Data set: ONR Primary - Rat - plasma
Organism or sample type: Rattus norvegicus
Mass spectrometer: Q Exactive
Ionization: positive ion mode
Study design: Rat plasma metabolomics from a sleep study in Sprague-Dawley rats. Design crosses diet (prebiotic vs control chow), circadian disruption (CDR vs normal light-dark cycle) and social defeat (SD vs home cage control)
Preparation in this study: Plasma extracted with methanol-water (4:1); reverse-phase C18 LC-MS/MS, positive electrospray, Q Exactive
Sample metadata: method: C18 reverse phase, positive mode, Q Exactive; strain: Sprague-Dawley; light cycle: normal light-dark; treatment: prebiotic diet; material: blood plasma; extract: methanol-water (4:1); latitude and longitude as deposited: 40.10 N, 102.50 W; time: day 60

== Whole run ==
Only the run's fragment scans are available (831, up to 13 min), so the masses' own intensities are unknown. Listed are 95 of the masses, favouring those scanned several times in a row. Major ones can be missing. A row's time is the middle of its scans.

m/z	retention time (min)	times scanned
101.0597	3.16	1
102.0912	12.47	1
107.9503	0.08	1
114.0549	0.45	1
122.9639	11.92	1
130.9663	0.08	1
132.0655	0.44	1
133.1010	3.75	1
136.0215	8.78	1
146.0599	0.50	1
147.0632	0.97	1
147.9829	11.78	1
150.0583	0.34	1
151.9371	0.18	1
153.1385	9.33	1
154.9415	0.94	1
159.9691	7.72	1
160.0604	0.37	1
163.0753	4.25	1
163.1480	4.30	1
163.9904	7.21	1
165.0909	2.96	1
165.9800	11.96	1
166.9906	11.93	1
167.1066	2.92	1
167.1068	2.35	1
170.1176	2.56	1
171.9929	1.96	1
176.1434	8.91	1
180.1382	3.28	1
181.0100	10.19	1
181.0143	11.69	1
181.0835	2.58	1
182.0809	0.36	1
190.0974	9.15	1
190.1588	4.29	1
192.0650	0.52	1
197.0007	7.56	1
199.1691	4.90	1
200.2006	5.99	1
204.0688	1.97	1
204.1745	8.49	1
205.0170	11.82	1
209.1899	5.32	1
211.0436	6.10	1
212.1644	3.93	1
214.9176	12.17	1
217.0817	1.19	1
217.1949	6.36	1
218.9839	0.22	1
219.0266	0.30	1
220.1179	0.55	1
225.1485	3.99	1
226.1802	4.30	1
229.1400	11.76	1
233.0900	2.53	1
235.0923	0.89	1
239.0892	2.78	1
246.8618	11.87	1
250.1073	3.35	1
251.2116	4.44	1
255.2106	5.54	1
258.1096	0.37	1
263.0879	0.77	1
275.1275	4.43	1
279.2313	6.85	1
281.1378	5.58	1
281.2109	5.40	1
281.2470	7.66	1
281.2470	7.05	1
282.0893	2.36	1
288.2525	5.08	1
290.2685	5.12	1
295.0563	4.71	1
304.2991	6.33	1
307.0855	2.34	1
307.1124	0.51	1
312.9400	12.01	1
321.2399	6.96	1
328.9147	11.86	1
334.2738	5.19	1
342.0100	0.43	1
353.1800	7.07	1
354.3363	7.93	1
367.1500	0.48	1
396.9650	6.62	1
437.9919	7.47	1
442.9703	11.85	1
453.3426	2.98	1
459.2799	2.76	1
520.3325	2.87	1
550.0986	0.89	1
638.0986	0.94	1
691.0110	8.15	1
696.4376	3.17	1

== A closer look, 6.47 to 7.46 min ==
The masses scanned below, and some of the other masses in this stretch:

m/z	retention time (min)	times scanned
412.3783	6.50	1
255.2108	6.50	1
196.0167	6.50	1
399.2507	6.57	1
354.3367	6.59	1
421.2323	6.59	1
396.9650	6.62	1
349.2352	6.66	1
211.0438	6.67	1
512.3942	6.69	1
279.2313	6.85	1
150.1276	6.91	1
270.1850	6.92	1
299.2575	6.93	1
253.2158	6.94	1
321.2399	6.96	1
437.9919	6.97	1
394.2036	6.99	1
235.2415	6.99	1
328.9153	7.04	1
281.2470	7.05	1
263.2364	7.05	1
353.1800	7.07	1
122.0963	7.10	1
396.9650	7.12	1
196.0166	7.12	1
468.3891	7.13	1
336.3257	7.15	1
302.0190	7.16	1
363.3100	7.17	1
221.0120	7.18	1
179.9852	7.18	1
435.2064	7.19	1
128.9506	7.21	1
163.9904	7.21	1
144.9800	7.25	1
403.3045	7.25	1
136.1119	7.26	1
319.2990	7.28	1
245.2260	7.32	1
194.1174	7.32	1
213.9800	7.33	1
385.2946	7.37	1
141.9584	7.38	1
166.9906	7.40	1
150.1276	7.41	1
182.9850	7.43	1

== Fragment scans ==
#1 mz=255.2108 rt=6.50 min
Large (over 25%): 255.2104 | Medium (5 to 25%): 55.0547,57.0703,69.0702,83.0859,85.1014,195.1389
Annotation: Best ion formula, uncertain: C19H27+.
Peak formulas, by exact mass:
- 55.0547 = C4H7+
- 57.0703 = C4H9+
- 69.0702 = C5H9+
- 83.0859 = C6H11+
- 85.1014 = C6H13+
- 255.2104 = precursor

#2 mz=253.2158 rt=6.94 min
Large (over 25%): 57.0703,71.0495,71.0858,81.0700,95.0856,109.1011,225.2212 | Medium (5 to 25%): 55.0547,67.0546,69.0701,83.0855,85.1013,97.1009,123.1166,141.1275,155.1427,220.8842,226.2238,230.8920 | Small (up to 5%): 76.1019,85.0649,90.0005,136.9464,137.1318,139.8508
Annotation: The ion is C16H29O2+. Class: Fatty Acyls.
Peak formulas, by exact mass:
- 55.0547 = C4H7+
- 57.0703 = C4H9+
- 67.0546 = C5H7+
- 69.0701 = C5H9+
- 71.0495 = C4H7O+
- 71.0858 = C5H11+
- 81.0700 = C6H9+
- 83.0855 = C6H11+
- 85.0649 = C5H9O+
- 85.1013 = C6H13+
- 95.0856 = C7H11+
- 97.1009 = C7H13+
- 109.1011 = C8H13+
- 123.1166 = C9H15+
- 137.1318 = C10H17+
- 141.1275 = C9H17O+
- 155.1427 = C10H19O+ (C6H10O lost)
- 225.2212 = C15H29O+ (CO lost)

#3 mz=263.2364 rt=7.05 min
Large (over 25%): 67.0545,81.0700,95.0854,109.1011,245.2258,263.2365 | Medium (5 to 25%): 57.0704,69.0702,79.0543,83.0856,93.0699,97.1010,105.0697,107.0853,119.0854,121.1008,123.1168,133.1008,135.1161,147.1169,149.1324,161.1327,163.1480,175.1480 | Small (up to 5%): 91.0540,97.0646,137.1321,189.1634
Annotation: The ion is C18H31O+.
Peak formulas, by exact mass:
- 57.0704 = C4H9+
- 67.0545 = C5H7+
- 69.0702 = C5H9+
- 79.0543 = C6H7+
- 81.0700 = C6H9+
- 83.0856 = C6H11+
- 91.0540 = C7H7+
- 93.0699 = C7H9+
- 95.0854 = C7H11+
- 97.0646 = C6H9O+
- 97.1010 = C7H13+
- 105.0697 = C8H9+
- 107.0853 = C8H11+
- 109.1011 = C8H13+
- 119.0854 = C9H11+
- 121.1008 = C9H13+
- 123.1168 = C9H15+
- 133.1008 = C10H13+
- 135.1161 = C10H15+
- 137.1321 = C10H17+
- 147.1169 = C11H15+
- 149.1324 = C11H17+
- 161.1327 = C12H17+
- 163.1480 = C12H19+
- 175.1480 = C13H19+ (C5H12O lost)
- 189.1634 = C14H21+ (C4H10O lost)
- 245.2258 = C18H29+ (H2O lost)
- 263.2365 = precursor

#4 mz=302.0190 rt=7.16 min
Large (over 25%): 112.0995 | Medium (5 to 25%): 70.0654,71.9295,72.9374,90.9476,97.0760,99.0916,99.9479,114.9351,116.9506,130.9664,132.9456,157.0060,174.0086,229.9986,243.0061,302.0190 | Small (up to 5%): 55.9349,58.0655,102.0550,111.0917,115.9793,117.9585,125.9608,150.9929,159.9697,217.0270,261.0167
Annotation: Likely inorganic or metal-containing ion. This scan alone may not settle the call.

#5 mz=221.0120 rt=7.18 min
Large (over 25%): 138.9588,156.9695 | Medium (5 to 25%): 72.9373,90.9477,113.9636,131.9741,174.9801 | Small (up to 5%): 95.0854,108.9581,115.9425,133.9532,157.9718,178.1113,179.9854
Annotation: Likely inorganic or metal-containing ion.

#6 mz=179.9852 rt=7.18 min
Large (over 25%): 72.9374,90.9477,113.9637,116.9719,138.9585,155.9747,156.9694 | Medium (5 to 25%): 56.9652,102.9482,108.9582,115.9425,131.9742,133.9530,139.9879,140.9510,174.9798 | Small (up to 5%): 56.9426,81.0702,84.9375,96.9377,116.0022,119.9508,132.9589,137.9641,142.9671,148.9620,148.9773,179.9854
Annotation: Probably not a sample metabolite as such: iron adduct ion, FeC5H6N3O+.

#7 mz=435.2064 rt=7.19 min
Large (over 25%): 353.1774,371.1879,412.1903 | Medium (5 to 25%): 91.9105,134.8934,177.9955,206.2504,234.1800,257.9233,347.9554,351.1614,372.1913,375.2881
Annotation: Formula candidates: C29H27N2O2+, score 0.12. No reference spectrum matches.

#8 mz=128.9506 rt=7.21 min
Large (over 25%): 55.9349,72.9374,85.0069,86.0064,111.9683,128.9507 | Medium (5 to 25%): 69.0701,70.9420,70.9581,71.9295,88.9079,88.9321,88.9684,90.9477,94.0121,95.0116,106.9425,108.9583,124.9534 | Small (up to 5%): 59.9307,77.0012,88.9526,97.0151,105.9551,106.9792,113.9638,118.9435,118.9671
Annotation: Likely inorganic or metal-containing ion.

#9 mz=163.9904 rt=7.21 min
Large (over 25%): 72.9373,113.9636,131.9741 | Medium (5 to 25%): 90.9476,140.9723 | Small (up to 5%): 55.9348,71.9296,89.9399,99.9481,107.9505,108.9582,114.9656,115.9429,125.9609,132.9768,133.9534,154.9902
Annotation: Likely inorganic or metal-containing ion.

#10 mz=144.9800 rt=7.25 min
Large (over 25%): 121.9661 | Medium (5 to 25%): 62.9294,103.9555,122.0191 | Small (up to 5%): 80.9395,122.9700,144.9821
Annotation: Likely inorganic or metal-containing ion. This scan alone may not settle the call.

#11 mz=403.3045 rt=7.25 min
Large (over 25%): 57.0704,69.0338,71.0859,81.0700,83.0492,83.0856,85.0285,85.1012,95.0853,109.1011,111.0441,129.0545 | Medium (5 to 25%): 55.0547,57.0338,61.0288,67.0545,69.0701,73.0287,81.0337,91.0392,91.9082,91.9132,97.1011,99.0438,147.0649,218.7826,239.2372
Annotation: [M+H]+ of C22H42O6; a weak lead is Span 40, CCCCCCCCCCCCCCCC(=O)OCC(O)C1OCC(O)C1O or something close to it.
Peak formulas, by exact mass:
- 55.0547 = C4H7+
- 57.0338 = C3H5O+
- 57.0704 = C4H9+
- 61.0288 = C2H5O2+
- 67.0545 = C5H7+
- 69.0338 = C4H5O+
- 69.0701 = C5H9+
- 71.0859 = C5H11+
- 73.0287 = C3H5O2+
- 81.0337 = C5H5O+
- 81.0700 = C6H9+
- 83.0492 = C5H7O+
- 83.0856 = C6H11+
- 85.0285 = C4H5O2+
- 85.1012 = C6H13+
- 91.0392 = C3H7O3+
- 95.0853 = C7H11+
- 97.1011 = C7H13+
- 99.0438 = C5H7O2+
- 109.1011 = C8H13+
- 111.0441 = C6H7O2+
- 129.0545 = C6H9O3+
- 147.0649 = C6H11O4+
- 239.2372 = C16H31O+

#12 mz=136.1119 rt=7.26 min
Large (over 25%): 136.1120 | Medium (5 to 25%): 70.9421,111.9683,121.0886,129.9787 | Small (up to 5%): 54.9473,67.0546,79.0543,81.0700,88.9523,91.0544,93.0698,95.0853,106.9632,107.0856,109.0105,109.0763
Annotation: The ion is C9H14N+.

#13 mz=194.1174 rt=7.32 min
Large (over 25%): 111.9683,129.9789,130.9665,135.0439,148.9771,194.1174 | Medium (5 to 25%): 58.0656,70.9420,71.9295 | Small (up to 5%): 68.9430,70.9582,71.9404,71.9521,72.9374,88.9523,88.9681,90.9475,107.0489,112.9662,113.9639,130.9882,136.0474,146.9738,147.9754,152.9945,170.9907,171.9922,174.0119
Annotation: The ion is C11H16NO2+. Much of the strong signal is not assigned to this ion.

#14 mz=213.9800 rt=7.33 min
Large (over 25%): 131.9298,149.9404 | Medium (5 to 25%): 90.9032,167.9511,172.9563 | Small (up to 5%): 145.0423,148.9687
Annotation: Likely inorganic or metal-containing ion.

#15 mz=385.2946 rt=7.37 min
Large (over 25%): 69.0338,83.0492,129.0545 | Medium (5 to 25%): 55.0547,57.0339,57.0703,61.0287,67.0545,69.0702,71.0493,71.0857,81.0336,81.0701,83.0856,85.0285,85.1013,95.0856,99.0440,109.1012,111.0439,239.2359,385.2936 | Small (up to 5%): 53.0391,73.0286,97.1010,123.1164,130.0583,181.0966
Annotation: [M+H-H2O]+ of C22H42O6; a weak lead is Span 40, CCCCCCCCCCCCCCCC(=O)OCC(O)C1OCC(O)C1O or something close to it. Class: Fatty Acyls.
Peak formulas, by exact mass:
- 55.0547 = C4H7+
- 57.0339 = C3H5O+
- 57.0703 = C4H9+
- 61.0287 = C2H5O2+
- 67.0545 = C5H7+
- 69.0338 = C4H5O+
- 69.0702 = C5H9+
- 71.0493 = C4H7O+
- 71.0857 = C5H11+
- 81.0336 = C5H5O+
- 81.0701 = C6H9+
- 83.0492 = C5H7O+
- 83.0856 = C6H11+
- 85.0285 = C4H5O2+
- 85.1013 = C6H13+
- 95.0856 = C7H11+
- 99.0440 = C5H7O2+
- 109.1012 = C8H13+
- 111.0439 = C6H7O2+
- 129.0545 = C6H9O3+
- 239.2359 = C16H31O+
- 385.2936 = precursor

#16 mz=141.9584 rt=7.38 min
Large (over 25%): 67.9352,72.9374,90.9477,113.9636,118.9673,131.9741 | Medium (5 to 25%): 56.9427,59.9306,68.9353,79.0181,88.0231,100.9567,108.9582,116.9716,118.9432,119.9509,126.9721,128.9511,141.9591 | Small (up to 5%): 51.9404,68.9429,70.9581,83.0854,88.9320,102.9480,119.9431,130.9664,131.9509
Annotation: Likely inorganic or metal-containing ion.

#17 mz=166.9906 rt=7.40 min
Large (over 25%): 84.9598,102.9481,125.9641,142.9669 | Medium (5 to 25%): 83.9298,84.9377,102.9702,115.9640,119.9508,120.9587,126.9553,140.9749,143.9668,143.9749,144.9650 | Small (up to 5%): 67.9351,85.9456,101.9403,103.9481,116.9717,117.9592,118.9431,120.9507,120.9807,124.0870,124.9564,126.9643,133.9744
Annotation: Likely inorganic or metal-containing ion.

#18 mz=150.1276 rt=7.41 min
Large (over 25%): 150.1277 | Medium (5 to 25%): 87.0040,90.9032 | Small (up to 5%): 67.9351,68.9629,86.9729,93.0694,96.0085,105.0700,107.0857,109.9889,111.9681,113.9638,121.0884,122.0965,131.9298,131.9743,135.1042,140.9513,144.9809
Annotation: The ion is C10H16N+.

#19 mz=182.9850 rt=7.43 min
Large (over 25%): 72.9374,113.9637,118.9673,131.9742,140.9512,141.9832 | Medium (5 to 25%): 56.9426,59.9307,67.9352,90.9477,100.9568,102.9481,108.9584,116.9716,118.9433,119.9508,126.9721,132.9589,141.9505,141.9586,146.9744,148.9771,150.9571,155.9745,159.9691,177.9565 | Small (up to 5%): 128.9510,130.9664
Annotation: Likely inorganic or metal-containing ion.

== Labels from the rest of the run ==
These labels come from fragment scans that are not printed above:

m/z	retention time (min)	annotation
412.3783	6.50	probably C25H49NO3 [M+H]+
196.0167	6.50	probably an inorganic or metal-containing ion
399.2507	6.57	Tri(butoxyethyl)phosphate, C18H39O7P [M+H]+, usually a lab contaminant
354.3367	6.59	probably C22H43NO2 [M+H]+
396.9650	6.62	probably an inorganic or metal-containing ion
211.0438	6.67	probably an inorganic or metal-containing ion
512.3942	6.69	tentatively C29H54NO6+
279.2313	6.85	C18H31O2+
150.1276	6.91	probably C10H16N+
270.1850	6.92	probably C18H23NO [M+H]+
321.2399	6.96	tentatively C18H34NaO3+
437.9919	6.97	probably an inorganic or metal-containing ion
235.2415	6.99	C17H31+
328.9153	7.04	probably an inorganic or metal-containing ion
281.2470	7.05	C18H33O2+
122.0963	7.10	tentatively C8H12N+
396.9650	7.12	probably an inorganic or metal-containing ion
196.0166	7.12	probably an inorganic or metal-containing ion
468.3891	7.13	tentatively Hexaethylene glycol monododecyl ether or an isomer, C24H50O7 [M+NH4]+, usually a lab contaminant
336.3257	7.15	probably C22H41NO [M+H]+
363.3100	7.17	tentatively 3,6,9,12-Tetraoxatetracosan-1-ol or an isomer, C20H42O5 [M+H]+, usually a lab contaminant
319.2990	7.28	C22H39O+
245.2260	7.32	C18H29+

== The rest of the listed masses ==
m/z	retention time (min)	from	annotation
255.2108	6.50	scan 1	tentatively C19H27+
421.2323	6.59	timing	probably [M+Na]+ of the molecule that gives 399.2507 (Tri(butoxyethyl)phosphate), usually a lab contaminant
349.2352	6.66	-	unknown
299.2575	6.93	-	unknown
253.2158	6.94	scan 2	C16H29O2+
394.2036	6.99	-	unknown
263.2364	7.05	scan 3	C18H31O+
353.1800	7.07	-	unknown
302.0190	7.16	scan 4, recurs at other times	probably an inorganic or metal-containing ion (perhaps background, or a peak's tail)
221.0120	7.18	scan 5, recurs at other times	probably an inorganic or metal-containing ion (perhaps background, or a peak's tail)
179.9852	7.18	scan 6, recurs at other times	probably an iron adduct ion (perhaps background, or a peak's tail)
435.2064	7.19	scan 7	unknown
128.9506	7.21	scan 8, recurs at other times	probably an inorganic or metal-containing ion (perhaps background, or a peak's tail)
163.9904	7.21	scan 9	probably an inorganic or metal-containing ion
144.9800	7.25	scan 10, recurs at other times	probably an inorganic or metal-containing ion (perhaps background, or a peak's tail)
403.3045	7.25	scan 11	tentatively Span 40 or an isomer, C22H42O6 [M+H]+, usually a lab contaminant
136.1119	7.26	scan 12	probably C9H14N+
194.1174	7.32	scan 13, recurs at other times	probably C11H16NO2+ (the spectrum may be mixed) (perhaps background, or a peak's tail)
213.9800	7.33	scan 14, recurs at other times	probably an inorganic or metal-containing ion (perhaps background, or a peak's tail)
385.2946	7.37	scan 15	tentatively Span 40 or an isomer, C22H42O6 [M+H-H2O]+, usually a lab contaminant
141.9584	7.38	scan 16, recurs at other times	probably an inorganic or metal-containing ion (perhaps background, or a peak's tail)
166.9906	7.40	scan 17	probably an inorganic or metal-containing ion
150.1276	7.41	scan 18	probably C10H16N+
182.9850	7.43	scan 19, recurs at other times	probably an inorganic or metal-containing ion (perhaps background, or a peak's tail)

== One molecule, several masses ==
- At 6.57 min, 2 masses probably come from one molecule, Tri(butoxyethyl)phosphate (C18H39O7P), usually a lab contaminant: 399.2507 [M+H]+ and 421.2323 [M+Na]+.